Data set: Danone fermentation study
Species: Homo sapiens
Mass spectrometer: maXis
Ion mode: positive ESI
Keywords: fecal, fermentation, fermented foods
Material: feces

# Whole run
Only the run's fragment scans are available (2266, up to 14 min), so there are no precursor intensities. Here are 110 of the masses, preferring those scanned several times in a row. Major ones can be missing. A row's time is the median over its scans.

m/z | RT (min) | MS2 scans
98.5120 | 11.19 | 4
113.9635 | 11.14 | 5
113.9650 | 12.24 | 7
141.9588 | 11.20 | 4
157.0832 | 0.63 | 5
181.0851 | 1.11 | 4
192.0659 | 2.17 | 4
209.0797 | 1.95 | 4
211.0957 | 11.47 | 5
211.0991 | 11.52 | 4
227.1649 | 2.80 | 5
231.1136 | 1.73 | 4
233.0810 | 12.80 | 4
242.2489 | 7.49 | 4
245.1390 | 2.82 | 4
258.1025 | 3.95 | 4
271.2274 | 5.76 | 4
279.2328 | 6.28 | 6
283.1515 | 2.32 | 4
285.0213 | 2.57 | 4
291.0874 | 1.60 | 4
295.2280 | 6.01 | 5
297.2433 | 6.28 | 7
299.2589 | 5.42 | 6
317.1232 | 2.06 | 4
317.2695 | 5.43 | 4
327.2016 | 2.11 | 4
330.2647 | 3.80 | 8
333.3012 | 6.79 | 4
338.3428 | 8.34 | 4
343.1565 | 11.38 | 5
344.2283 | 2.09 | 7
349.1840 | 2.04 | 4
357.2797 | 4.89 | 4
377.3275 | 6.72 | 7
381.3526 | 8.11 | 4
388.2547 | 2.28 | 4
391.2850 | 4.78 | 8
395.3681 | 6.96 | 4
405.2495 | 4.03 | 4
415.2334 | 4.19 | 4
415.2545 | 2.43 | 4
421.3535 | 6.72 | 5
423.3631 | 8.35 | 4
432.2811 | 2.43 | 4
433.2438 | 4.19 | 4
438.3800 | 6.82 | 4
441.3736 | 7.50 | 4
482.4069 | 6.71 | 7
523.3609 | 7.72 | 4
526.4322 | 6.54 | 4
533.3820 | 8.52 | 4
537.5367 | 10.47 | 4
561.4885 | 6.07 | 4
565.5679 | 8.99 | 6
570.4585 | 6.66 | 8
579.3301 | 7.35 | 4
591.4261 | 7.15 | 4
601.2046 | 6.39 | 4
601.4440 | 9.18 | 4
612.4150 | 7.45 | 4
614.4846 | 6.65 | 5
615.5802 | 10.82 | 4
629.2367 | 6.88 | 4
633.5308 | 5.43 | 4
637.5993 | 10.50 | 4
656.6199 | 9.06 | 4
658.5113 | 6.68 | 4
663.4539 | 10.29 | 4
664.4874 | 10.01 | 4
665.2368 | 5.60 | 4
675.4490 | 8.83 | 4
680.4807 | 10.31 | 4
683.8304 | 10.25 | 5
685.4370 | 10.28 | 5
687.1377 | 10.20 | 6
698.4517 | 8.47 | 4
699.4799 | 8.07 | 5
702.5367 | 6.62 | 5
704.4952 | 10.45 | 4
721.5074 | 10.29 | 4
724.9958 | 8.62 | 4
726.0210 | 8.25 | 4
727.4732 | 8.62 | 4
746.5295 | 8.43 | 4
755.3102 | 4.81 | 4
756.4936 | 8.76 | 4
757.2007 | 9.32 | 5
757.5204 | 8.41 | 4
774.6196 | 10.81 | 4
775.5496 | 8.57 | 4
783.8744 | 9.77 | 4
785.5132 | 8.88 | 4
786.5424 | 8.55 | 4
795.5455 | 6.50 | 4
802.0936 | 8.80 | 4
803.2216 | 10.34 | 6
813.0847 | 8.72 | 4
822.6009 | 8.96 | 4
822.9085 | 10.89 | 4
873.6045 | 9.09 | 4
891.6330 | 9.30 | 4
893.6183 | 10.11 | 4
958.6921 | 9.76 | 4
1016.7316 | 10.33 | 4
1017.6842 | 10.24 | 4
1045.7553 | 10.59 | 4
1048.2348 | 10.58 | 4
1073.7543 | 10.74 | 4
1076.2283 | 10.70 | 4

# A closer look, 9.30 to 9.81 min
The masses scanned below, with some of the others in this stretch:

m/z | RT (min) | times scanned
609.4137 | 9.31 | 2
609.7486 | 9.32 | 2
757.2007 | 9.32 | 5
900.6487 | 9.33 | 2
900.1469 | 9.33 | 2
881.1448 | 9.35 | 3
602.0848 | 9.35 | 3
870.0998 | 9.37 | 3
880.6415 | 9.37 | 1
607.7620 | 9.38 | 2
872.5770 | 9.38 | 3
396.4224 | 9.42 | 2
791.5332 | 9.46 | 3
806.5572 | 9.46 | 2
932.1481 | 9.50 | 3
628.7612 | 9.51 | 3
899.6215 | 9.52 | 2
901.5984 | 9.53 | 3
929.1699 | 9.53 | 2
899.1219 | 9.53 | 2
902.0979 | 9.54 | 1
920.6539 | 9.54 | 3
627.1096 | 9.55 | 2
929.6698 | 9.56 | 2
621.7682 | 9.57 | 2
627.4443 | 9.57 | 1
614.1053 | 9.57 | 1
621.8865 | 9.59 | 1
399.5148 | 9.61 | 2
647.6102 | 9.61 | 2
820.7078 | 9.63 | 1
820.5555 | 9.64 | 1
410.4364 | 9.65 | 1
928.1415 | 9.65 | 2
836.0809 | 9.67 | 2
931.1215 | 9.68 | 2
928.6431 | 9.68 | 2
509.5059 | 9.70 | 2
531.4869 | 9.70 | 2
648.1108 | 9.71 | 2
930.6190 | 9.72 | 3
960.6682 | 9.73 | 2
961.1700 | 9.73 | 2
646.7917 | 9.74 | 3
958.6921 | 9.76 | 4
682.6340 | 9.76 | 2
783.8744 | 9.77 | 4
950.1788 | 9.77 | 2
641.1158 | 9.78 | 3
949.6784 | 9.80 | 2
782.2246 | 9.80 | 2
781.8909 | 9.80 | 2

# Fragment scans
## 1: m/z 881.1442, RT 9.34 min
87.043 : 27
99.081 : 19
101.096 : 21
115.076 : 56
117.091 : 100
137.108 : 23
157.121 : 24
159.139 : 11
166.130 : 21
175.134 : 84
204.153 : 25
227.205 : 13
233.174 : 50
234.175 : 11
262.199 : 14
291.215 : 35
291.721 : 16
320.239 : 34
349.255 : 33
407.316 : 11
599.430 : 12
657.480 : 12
Small ions: 137.108 C8H13N2+, 87.043 C4H7O2+. Formula: undetermined. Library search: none.

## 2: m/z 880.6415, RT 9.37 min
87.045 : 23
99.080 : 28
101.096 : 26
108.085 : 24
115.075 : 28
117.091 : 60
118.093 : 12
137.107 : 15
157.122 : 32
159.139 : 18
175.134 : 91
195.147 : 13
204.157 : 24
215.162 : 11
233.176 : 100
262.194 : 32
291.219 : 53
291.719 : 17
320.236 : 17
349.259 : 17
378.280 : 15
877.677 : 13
Small ions: 159.139 C9H19O2+, 137.107 C8H13N2+, 87.045 C4H7O2+. Formula: undetermined. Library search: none.

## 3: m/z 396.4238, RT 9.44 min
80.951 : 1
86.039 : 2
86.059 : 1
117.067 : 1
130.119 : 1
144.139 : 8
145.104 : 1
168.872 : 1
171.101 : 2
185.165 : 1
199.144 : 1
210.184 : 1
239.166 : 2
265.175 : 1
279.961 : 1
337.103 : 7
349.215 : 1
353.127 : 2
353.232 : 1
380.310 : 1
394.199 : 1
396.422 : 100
Best ion formula, uncertain: C26H54NO+. A better scan would help confirm this.

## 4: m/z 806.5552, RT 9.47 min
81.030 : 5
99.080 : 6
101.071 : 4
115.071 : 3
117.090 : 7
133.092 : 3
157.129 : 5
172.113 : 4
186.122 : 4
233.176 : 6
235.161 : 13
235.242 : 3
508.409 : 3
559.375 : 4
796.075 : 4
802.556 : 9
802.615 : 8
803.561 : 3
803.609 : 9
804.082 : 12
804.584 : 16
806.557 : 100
Small ions: 172.113 C12H14N+, 101.071 C4H9N2O+. Formula: undetermined. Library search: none.

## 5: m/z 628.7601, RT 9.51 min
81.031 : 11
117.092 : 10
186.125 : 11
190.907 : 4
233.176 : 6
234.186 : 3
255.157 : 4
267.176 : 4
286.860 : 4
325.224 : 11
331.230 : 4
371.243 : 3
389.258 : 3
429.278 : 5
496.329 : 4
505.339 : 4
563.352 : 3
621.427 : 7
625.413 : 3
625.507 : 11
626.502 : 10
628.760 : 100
Likely inorganic or metal-containing ion. A better scan would help confirm this.

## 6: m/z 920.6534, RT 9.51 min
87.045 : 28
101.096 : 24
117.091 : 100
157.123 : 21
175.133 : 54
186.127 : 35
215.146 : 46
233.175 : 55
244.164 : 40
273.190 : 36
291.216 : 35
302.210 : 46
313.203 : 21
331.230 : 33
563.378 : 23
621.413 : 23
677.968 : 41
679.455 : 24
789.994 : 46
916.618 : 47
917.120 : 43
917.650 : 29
Small ions: 87.045 C4H7O2+. Formula: undetermined. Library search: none.

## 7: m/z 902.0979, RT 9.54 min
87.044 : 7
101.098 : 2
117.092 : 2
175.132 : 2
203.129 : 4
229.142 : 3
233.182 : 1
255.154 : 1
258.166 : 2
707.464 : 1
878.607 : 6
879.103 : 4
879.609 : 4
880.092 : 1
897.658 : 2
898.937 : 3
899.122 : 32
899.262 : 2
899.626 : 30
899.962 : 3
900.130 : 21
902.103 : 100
Small ions: 117.092 C6H13O2+, 87.044 C4H7O2+. Formula: undetermined. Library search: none.

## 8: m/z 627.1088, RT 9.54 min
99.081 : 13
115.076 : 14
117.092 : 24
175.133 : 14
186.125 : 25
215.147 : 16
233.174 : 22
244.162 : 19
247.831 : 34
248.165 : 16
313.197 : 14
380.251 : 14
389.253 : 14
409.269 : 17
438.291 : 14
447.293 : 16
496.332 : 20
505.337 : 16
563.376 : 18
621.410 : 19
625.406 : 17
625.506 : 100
Small ions: 117.092 C6H13O2+, 115.076 C6H11O2+. Formula: undetermined. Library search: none.

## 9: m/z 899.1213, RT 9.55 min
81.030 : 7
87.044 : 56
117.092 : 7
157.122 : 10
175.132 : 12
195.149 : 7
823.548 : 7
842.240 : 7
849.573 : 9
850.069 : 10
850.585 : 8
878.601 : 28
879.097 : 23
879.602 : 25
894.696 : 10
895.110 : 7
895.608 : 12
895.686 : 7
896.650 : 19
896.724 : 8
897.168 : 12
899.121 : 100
Small ions: 117.092 C6H13O2+, 87.044 C4H7O2+. Formula: undetermined. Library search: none.

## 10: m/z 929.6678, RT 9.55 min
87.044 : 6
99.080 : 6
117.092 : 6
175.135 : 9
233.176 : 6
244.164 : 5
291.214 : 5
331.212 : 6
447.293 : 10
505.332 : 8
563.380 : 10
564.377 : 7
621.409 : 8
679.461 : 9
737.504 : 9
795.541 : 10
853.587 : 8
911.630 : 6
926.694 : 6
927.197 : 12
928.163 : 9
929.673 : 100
Small ions: 117.092 C6H13O2+, 87.044 C4H7O2+. Formula: undetermined. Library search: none.

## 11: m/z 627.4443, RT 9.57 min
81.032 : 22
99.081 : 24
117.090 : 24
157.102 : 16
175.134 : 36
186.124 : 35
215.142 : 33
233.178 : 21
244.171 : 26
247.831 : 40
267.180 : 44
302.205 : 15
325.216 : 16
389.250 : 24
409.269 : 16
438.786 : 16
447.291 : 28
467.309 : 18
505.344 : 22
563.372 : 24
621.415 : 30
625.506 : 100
Small ions: 157.102 C12H13+. Formula: undetermined. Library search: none.

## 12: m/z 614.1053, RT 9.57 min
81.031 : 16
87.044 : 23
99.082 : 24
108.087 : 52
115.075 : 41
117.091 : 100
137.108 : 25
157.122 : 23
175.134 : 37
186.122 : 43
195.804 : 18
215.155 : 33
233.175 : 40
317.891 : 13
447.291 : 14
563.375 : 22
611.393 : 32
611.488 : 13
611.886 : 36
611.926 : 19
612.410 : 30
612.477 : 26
Small ions: 137.108 C8H13N2+, 87.044 C4H7O2+. Formula: undetermined. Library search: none.

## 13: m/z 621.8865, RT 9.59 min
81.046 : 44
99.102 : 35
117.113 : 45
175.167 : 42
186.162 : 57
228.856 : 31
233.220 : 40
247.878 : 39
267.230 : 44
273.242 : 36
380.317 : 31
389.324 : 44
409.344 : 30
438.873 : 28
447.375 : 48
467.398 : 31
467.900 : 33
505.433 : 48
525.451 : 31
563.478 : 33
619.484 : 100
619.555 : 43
Small ions: 117.113 C4H13N4+, 81.046 C4H5N2+. Formula: undetermined. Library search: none.

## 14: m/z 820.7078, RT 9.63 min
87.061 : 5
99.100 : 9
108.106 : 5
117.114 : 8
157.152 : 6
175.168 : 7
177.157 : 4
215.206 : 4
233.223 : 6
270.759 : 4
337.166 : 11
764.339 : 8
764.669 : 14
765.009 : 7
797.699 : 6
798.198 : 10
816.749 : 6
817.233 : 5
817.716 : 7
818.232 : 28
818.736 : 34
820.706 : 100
Small ions: 117.114 C4H13N4+. Formula: undetermined. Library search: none.

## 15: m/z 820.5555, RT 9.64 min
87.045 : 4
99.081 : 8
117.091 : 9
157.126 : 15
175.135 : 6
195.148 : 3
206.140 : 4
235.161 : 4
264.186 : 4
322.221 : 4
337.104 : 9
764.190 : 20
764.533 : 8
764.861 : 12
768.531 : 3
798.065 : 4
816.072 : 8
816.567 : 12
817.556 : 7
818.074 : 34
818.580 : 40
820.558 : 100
Small ions: 87.045 C4H7O2+. Formula: undetermined. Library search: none.

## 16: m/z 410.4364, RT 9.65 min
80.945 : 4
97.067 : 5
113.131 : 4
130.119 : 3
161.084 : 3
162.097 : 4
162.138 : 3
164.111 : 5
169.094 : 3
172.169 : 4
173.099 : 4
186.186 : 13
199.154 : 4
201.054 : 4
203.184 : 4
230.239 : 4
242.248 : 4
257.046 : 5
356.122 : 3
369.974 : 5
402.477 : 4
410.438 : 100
Best ion formula, uncertain: C27H56NO+.

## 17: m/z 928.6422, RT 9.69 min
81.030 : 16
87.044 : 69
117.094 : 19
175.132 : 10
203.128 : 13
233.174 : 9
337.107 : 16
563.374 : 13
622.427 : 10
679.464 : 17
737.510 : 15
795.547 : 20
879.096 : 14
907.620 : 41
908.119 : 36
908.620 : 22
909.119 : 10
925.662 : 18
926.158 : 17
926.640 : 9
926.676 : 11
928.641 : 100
Small ions: 87.044 C4H7O2+. Formula: undetermined. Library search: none.

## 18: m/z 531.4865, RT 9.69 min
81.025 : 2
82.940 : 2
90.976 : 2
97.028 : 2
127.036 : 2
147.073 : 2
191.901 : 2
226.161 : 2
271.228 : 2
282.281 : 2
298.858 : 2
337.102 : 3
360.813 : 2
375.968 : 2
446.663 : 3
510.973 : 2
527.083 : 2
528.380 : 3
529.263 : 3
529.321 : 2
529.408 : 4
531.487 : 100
Best ion formula, uncertain: C32H64N2NaO2+. This ion alone may not settle the call.

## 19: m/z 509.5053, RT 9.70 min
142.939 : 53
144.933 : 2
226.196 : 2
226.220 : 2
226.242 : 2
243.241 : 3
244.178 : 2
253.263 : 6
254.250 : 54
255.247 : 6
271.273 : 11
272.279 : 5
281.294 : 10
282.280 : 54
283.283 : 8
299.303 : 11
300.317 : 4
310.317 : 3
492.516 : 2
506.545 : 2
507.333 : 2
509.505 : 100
Tentatively N-[2-(tetradecanoylamino)ethyl]hexadecanamide, CCCCCCCCCCCCCCCC(=O)NCCNC(=O)CCCCCCCCCCCCC or a related isomer (C32H64N2O2, [M+H]+).
Annotated peaks:
  m/z 509.505 precursor
  m/z 282.280 C18H36NO+
  m/z 281.294 C18H37N2+
  m/z 271.273 C16H35N2O+
  m/z 254.250 C16H32NO+
  m/z 253.263 C16H33N2+

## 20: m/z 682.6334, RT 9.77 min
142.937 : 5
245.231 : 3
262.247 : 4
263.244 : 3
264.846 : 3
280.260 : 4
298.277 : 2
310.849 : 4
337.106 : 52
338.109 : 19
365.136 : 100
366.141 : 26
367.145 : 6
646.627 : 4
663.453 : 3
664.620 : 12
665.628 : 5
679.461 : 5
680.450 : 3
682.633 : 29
Ion formula C42H84NO5+; adduct and structure open.

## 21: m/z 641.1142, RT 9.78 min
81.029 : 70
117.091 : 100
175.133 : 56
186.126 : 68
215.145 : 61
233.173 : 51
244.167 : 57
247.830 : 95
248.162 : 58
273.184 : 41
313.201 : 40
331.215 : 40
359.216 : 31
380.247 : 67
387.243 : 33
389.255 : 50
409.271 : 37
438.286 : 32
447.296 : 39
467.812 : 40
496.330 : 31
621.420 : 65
Best ion formula, uncertain: C30H25O16+. A better scan would help confirm this. Much of the strong signal is not assigned to this ion.

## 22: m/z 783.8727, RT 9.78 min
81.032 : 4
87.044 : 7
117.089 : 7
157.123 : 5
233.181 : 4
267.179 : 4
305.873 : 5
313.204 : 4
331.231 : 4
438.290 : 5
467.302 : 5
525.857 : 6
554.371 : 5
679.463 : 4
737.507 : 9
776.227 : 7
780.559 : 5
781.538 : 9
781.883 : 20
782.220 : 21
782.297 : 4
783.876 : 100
Small ions: 157.123 C9H17O2+, 87.044 C4H7O2+. Formula: undetermined. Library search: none.

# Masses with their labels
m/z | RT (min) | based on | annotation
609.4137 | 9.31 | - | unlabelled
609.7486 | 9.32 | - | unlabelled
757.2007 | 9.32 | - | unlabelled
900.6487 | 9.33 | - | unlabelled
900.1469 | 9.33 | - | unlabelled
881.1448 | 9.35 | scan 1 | unlabelled
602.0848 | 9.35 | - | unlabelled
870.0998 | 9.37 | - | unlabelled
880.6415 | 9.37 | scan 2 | unlabelled
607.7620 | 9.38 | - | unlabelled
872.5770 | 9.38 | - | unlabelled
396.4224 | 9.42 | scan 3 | tentatively C26H54NO+
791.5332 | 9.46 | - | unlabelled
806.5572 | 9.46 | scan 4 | unlabelled
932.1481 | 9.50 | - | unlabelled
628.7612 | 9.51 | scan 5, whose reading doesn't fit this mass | unlabelled
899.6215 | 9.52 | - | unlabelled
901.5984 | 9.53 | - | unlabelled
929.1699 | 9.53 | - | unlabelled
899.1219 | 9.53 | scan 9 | unlabelled
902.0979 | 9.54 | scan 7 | unlabelled
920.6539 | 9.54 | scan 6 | unlabelled
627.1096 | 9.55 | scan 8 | unlabelled
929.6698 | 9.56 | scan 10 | unlabelled
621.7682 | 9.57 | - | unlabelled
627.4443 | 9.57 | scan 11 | unlabelled
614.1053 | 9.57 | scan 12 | unlabelled
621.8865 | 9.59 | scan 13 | unlabelled
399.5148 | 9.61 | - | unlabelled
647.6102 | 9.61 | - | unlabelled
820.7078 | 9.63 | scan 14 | unlabelled
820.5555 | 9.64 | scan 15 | unlabelled
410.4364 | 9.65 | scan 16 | tentatively C27H56NO+
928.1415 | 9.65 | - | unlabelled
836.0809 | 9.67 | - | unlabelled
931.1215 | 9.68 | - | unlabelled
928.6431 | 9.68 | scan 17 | unlabelled
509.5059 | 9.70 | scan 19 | tentatively N-[2-(tetradecanoylamino)ethyl]hexadecanamide or an isomer, C32H64N2O2 [M+H]+, usually a lab contaminant
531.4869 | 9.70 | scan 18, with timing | probably [M+Na]+ of the molecule that gives 509.5059 (C32H64N2O2), usually a lab contaminant
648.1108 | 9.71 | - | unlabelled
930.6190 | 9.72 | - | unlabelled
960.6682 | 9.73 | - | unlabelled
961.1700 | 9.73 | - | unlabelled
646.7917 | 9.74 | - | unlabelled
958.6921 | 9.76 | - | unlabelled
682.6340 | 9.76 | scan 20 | probably C42H84NO5+
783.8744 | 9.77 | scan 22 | unlabelled
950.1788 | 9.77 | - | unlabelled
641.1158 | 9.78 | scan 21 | tentatively C30H25O16+ (the spectrum may be mixed)
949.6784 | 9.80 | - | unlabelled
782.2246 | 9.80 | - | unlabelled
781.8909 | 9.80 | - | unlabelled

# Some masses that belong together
- At 9.70 min, 2 masses probably come from one molecule, tentatively N-[2-(tetradecanoylamino)ethyl]hexadecanamide or an isomer (C32H64N2O2), usually a lab contaminant: 509.5059 [M+H]+ and 531.4869 [M+Na]+.